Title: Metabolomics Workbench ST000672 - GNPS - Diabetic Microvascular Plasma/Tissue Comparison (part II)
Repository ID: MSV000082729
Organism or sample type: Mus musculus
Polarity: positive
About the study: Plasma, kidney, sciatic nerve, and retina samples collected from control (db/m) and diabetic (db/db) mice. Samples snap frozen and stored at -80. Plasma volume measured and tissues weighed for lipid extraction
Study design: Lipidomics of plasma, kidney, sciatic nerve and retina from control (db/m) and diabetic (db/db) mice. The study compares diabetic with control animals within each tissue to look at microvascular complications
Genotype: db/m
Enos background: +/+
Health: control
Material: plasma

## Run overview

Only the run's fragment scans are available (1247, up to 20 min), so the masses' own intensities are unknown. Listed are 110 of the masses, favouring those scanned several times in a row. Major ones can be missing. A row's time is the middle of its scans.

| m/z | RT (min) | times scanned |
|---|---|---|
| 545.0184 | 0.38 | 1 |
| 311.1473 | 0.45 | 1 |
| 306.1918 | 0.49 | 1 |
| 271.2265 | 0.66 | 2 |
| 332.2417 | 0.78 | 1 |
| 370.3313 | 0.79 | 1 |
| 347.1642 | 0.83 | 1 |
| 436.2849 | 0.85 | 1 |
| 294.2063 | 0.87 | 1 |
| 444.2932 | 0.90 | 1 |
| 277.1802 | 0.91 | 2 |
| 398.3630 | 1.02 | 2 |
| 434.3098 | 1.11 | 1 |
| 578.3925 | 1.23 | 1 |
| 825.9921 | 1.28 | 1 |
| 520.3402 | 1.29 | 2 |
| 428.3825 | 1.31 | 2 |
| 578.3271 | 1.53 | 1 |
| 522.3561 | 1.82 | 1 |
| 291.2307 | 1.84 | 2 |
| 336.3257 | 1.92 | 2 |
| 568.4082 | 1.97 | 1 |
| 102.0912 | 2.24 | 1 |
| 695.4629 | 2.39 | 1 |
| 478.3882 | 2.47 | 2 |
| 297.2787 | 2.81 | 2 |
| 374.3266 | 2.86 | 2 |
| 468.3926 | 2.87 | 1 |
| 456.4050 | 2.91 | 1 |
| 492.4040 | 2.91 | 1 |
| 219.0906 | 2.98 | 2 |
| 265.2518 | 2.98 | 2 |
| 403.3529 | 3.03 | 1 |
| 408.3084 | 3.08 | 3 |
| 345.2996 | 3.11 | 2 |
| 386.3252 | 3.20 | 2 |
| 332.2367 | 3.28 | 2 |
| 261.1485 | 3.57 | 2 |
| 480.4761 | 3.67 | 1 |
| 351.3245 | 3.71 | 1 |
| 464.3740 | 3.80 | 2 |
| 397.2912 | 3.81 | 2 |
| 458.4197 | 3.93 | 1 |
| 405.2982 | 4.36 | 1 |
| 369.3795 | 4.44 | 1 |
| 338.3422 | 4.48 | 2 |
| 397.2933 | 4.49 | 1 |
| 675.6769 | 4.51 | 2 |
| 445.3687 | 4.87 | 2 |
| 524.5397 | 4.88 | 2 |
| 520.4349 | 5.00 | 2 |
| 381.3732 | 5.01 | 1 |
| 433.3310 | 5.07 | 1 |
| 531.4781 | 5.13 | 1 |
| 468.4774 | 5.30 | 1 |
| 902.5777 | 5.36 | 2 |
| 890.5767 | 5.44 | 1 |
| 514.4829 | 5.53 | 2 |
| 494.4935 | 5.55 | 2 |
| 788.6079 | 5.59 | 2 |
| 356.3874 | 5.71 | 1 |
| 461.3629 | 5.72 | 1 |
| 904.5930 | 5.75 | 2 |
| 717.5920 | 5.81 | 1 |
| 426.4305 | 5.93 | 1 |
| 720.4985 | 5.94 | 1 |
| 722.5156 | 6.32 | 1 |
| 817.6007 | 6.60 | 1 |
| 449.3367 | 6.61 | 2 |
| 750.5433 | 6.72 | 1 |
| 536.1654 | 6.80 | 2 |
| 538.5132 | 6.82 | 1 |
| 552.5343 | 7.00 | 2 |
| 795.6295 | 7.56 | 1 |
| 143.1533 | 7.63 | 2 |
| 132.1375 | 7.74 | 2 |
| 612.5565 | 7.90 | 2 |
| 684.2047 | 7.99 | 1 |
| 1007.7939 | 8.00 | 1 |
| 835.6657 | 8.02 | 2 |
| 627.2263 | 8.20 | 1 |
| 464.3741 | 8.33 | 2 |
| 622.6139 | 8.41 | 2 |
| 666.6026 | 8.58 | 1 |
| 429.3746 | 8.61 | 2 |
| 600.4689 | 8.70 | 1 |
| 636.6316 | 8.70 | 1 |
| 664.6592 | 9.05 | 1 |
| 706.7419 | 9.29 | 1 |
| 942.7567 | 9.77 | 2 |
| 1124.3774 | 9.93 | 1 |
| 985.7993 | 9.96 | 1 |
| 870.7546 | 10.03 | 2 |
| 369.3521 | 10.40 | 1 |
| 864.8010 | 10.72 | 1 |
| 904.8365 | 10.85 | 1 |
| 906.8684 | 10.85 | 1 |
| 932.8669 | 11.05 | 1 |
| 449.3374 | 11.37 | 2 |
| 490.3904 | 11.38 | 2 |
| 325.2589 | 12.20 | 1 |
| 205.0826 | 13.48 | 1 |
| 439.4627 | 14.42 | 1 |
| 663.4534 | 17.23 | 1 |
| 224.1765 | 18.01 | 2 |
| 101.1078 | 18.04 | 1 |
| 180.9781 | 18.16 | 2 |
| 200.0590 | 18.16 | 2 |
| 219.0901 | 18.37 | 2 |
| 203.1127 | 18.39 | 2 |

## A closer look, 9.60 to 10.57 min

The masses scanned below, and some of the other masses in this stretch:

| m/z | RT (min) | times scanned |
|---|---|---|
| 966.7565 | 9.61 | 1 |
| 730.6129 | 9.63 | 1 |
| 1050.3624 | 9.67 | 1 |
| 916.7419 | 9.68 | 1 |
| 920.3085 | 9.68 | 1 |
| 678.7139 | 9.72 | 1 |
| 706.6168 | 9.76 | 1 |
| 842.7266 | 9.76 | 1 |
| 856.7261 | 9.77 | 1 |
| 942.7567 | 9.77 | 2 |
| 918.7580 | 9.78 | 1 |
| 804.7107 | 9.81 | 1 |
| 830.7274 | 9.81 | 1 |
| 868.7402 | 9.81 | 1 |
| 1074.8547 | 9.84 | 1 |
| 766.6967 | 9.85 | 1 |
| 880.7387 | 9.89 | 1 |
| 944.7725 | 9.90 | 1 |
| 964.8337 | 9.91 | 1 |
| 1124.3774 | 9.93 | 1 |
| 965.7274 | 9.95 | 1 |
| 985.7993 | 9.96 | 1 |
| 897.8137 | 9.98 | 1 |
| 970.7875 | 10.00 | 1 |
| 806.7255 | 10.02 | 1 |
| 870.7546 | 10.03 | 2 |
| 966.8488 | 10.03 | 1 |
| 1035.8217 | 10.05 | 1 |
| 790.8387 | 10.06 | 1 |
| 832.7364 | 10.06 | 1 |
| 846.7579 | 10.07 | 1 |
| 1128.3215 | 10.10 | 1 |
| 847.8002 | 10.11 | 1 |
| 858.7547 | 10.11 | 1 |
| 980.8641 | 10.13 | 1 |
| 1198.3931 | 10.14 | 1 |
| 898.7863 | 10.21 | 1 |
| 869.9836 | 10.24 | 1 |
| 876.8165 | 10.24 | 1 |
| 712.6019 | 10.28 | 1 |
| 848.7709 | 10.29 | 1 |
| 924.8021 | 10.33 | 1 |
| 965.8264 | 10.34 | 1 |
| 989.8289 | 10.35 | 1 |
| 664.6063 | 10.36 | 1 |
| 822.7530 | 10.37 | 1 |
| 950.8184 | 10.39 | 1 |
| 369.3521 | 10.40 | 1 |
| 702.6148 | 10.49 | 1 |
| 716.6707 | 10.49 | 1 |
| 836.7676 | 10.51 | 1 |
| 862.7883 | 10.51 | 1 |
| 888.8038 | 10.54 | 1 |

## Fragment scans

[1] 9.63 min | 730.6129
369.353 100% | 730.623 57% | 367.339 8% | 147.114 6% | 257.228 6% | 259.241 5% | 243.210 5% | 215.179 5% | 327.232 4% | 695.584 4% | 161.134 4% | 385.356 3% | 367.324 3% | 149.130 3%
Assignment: Likely the lipid CE 22:6;O (C49H76O3, [M+NH4]+).
Peak formulas, by exact mass:
  215.179 C16H23+
  243.210 C18H27+
  257.228 C19H29+
  327.232 C22H31O2+
  367.339 C27H43+
  369.353 C27H45+
  695.584 C49H75O2+ (loss of H2O + NH3)
  730.623 C49H80NO3+ (precursor)

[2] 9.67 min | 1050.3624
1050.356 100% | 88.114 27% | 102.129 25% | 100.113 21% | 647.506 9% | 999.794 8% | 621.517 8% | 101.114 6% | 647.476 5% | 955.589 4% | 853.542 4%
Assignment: Small ions: 102.129 C6H16N+, 100.113 C6H14N+, 88.114 C5H14N+.

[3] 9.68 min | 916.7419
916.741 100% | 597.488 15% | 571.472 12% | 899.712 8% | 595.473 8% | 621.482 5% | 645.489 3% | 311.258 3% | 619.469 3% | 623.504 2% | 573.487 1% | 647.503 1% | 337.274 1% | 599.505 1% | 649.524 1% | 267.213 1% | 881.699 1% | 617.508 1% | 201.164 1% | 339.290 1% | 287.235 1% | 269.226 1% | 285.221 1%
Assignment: Composition C59H98NO6+; not identified further.
Peak formulas, by exact mass:
  201.164 C15H21+
  267.213 C20H27+
  269.226 C20H29+
  311.258 C19H35O3+
  337.274 C21H37O3+
  339.290 C21H39O3+
  571.472 C37H63O4+
  573.487 C37H65O4+
  595.473 C39H63O4+
  597.488 C39H65O4+
  599.505 C39H67O4+
  619.469 C41H63O4+
  621.482 C40H63NO4+•
  623.504 C41H67O4+
  645.489 C43H65O4+
  647.503 C43H67O4+
  649.524 C43H69O4+
  881.699 C59H93O5+ (loss of H2O + NH3)
  899.712 C59H95O6+ (loss of NH3)
  916.741 C59H98NO6+ (precursor)

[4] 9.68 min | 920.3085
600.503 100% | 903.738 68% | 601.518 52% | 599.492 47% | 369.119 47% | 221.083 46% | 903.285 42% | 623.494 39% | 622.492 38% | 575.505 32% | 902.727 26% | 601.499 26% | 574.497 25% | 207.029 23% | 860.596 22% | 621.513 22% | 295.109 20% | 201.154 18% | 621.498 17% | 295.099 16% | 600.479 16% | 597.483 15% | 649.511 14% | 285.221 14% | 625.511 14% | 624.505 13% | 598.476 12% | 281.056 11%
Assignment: Likely siloxane background ion. A better scan would help confirm this.

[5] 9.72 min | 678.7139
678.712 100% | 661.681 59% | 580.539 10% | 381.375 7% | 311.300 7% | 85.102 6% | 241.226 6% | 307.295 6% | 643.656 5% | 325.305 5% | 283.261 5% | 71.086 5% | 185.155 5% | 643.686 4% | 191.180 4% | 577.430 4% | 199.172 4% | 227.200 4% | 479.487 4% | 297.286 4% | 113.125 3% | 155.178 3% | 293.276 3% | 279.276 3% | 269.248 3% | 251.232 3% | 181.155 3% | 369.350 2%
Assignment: Ion formula probably C45H92NO2+.

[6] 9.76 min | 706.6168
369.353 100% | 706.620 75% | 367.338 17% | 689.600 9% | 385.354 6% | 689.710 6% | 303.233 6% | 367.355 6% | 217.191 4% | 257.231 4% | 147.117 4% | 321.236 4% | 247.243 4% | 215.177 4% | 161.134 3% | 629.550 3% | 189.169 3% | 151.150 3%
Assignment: Lipid CE 20:4;O (C47H76O3, [M+NH4]+); chains and positions are not fixed.
Peak formulas, by exact mass:
  147.117 C11H15+
  303.233 C20H31O2+
  367.338 C27H43+
  369.353 C27H45+
  706.620 C47H80NO3+ (precursor)

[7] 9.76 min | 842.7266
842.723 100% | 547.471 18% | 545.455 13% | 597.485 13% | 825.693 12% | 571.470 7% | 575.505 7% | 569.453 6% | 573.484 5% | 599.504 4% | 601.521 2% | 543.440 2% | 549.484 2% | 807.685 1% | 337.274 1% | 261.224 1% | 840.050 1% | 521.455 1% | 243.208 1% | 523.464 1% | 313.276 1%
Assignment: Composition C53H96NO6+; not identified further. Class: Glycerolipids.
Peak formulas, by exact mass:
  261.224 C18H29O+
  337.274 C21H37O3+
  521.455 C33H61O4+
  543.440 C35H59O4+
  545.455 C35H61O4+
  547.471 C35H63O4+
  571.470 C37H63O4+
  575.505 C37H67O4+
  597.485 C39H65O4+
  599.504 C39H67O4+
  601.521 C39H69O4+
  807.685 C53H91O5+ (loss of H2O + NH3)
  842.723 C53H96NO6+ (precursor)

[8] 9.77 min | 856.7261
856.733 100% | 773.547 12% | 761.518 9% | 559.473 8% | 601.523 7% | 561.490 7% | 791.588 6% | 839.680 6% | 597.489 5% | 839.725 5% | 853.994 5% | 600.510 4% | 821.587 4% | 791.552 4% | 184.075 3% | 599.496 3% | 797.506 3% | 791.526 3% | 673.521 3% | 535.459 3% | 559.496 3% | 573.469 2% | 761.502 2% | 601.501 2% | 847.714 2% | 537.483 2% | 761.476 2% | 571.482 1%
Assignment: Ion formula probably C54H96NO6+. What was isolated is the M+2 isotope of that ion.

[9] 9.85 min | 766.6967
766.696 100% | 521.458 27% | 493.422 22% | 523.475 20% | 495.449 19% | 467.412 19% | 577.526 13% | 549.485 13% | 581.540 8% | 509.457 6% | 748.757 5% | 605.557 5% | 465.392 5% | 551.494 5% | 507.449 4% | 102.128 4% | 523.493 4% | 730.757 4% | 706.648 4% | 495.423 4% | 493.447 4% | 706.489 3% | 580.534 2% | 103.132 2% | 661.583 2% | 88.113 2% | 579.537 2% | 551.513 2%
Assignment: Composition C47H92NO6+; not identified further.
Peak formulas, by exact mass:
  465.392 C29H53O4+
  467.412 C29H55O4+
  509.457 C32H61O4+
  521.458 C33H61O4+
  523.475 C33H63O4+
  579.537 C37H71O4+
  580.534 C36H70NO4+
  605.557 C39H73O4+
  766.696 C47H92NO6+ (precursor)

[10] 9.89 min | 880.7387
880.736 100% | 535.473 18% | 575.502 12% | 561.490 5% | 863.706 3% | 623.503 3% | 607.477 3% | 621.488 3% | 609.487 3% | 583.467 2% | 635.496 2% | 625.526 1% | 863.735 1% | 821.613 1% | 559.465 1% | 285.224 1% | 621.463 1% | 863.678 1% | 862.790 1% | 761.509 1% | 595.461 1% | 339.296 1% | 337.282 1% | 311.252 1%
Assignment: Level 3: TG 53:7 | C56H94O6 | [M+NH4]+.
Peak formulas, by exact mass:
  285.224 C20H29O+
  535.473 C34H63O4+
  561.490 C36H65O4+
  575.502 C37H67O4+
  607.477 C40H63O4+
  609.487 C40H65O4+
  621.488 C41H65O4+
  623.503 C41H67O4+
  880.736 C56H98NO6+ (precursor)

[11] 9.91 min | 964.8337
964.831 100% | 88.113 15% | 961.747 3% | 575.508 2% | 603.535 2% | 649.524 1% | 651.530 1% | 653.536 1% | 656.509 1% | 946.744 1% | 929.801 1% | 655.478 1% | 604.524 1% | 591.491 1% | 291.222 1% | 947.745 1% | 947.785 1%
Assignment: Composition C62H110NO6+; not identified further.
Peak formulas, by exact mass:
  575.508 C37H67O4+
  603.535 C39H71O4+
  649.524 C43H69O4+
  929.801 C62H105O5+ (loss of H2O + NH3)
  964.831 C62H110NO6+ (precursor)

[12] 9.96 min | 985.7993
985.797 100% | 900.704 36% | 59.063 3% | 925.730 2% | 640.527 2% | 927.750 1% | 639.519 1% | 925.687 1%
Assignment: Ion formula probably C63H105N2O6+. This ion alone may not settle the call.
Peak formulas, by exact mass:
  900.704 C58H94NO6+ (loss of C5H11N)
  925.730 C61H97O6+ (loss of C2H8N2)
  985.797 C63H105N2O6+ (precursor)

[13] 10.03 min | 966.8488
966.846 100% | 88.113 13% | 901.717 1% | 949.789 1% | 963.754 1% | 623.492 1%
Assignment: Ion formula probably C62H112NO6+.

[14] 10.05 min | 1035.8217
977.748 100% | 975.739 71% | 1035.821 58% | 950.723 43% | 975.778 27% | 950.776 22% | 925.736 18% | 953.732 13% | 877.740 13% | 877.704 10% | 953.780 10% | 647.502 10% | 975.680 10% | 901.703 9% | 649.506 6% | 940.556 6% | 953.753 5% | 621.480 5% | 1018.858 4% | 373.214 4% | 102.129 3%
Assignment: Ion formula probably C67H107N2O6+. This ion alone may not settle the call.
Peak formulas, by exact mass:
  621.480 C43H61N2O+
  901.703 C57H93N2O6+
  950.723 C62H96NO6+ (loss of C5H11N)
  953.732 C61H97N2O6+ (loss of C6H10)
  953.753 C65H97N2O3+
  975.739 C65H99O6+ (loss of C2H8N2)
  975.778 C66H103O5+ (loss of CH4N2O)
  977.748 C64H99NO6+•
  1035.821 C67H107N2O6+ (precursor)

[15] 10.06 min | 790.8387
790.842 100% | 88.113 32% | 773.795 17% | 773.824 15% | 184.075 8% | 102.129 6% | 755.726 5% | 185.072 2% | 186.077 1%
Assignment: Small ions: 102.129 C6H16N+, 88.113 C5H14N+.

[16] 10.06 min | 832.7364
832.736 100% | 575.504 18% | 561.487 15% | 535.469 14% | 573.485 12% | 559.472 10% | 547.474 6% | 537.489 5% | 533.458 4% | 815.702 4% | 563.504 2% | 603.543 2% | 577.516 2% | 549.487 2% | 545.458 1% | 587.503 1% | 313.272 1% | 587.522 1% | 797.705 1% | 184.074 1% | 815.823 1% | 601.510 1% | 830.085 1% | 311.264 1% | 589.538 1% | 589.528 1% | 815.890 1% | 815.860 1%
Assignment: Composition C52H98NO6+; not identified further.
Peak formulas, by exact mass:
  313.272 C19H37O3+
  533.458 C34H61O4+
  537.489 C34H65O4+
  545.458 C35H61O4+
  547.474 C35H63O4+
  549.487 C35H65O4+
  559.472 C36H63O4+
  561.487 C36H65O4+
  563.504 C36H67O4+
  573.485 C37H65O4+
  575.504 C37H67O4+
  587.503 C38H67O4+
  587.522 C35H71O6+
  797.705 C52H93O5+ (loss of H2O + NH3)
  832.736 C52H98NO6+ (precursor)

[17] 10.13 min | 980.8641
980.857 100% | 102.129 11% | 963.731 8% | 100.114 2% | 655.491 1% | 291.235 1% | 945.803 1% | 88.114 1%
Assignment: Small ions: 102.129 C6H16N+, 100.114 C6H14N+.

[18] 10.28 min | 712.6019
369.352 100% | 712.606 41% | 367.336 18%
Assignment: Ion formula probably C49H78NO2+.
Peak formulas, by exact mass:
  367.336 C27H43+
  369.352 C27H45+
  712.606 C49H78NO2+ (precursor)

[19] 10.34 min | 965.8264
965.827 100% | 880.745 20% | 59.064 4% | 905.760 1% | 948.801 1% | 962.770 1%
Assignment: Ion formula probably C61H109N2O6+. This ion alone may not settle the call.
Peak formulas, by exact mass:
  880.745 C56H98NO6+ (loss of C5H11N)
  905.760 C59H101O6+ (loss of C2H8N2)
  948.801 C61H106NO6+ (loss of NH3)
  965.827 C61H109N2O6+ (precursor)

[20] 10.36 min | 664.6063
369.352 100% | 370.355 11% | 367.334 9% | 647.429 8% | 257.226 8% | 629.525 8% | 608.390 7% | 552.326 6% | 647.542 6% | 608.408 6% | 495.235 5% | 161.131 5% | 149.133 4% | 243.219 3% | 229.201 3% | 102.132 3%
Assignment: cholesteryl ester; CE 18:3; C45H74O2; [M+NH4]+. The chain is known only by its carbons and double bonds.
Peak formulas, by exact mass:
  257.226 C19H29+
  367.334 C27H43+
  369.352 C27H45+

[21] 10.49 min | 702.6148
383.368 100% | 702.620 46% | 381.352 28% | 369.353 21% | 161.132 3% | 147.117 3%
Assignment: Composition C48H80NO2+; not identified further. Class: Steroids and steroid derivatives.
Peak formulas, by exact mass:
  369.353 C27H45+
  381.352 C28H45+
  383.368 C28H47+
  702.620 C48H80NO2+ (precursor)

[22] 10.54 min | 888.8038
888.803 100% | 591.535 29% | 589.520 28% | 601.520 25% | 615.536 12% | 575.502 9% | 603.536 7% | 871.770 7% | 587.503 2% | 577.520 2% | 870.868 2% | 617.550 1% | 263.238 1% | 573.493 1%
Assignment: Composition C56H106NO6+; not identified further.
Peak formulas, by exact mass:
  575.502 C37H67O4+
  577.520 C37H69O4+
  587.503 C38H67O4+
  589.520 C38H69O4+
  591.535 C38H71O4+
  601.520 C39H69O4+
  603.536 C39H71O4+
  615.536 C40H71O4+
  617.550 C40H73O4+
  888.803 C56H106NO6+ (precursor)

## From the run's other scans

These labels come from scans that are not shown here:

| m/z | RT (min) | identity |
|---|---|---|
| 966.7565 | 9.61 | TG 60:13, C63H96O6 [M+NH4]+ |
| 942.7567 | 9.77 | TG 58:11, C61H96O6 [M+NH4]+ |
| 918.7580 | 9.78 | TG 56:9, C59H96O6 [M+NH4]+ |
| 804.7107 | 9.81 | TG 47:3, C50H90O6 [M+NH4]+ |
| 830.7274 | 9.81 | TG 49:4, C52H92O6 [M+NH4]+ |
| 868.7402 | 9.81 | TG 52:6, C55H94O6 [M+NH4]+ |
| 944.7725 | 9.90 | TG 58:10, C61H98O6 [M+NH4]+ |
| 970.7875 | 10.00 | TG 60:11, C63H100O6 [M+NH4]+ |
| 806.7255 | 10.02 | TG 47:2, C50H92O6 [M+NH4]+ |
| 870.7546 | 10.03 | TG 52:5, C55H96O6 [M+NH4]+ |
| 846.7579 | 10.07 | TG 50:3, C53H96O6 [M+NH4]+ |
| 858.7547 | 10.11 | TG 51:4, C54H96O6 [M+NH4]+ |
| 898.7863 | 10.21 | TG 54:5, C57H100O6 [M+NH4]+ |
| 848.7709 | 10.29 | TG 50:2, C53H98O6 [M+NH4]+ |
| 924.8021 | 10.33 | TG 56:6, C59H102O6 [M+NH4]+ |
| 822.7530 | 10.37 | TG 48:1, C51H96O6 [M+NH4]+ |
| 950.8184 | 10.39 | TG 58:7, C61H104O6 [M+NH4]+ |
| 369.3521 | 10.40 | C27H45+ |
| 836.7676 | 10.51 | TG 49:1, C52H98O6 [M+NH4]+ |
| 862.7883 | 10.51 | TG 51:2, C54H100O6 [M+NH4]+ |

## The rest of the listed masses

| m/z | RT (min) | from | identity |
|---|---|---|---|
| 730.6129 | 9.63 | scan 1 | likely CE 22:6;O, C49H76O3 [M+NH4]+ |
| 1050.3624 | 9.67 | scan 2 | unknown |
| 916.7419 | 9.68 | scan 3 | C59H98NO6+ |
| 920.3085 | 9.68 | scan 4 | probably a siloxane background ion |
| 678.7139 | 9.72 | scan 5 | tentatively C45H92NO2+ |
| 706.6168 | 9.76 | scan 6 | CE 20:4;O, C47H76O3 [M+NH4]+ |
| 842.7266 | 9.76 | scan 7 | C53H96NO6+ |
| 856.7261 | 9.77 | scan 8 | perhaps an isotope peak of C54H96NO6+ |
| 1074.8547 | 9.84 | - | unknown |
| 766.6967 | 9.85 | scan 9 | C47H92NO6+ |
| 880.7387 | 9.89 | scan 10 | TG 53:7, C56H94O6 [M+NH4]+ |
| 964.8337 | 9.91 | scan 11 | C62H110NO6+ |
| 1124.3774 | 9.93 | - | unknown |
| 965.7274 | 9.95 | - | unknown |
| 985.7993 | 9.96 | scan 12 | tentatively C63H105N2O6+ |
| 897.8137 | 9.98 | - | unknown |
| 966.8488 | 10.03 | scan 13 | tentatively C62H112NO6+ |
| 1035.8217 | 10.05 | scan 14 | tentatively C67H107N2O6+ |
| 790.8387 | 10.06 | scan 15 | unknown |
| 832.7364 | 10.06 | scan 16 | C52H98NO6+ |
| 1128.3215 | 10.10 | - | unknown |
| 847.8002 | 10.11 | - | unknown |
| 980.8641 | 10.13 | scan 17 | unknown |
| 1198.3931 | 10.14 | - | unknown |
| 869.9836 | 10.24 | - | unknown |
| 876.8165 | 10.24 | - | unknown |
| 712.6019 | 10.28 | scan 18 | tentatively C49H78NO2+ |
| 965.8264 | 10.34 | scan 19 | tentatively C61H109N2O6+ |
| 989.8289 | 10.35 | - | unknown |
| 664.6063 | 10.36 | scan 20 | CE 18:3, C45H74O2 [M+NH4]+ |
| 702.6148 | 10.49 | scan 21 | C48H80NO2+ |
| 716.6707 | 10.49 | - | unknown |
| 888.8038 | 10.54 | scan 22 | C56H106NO6+ |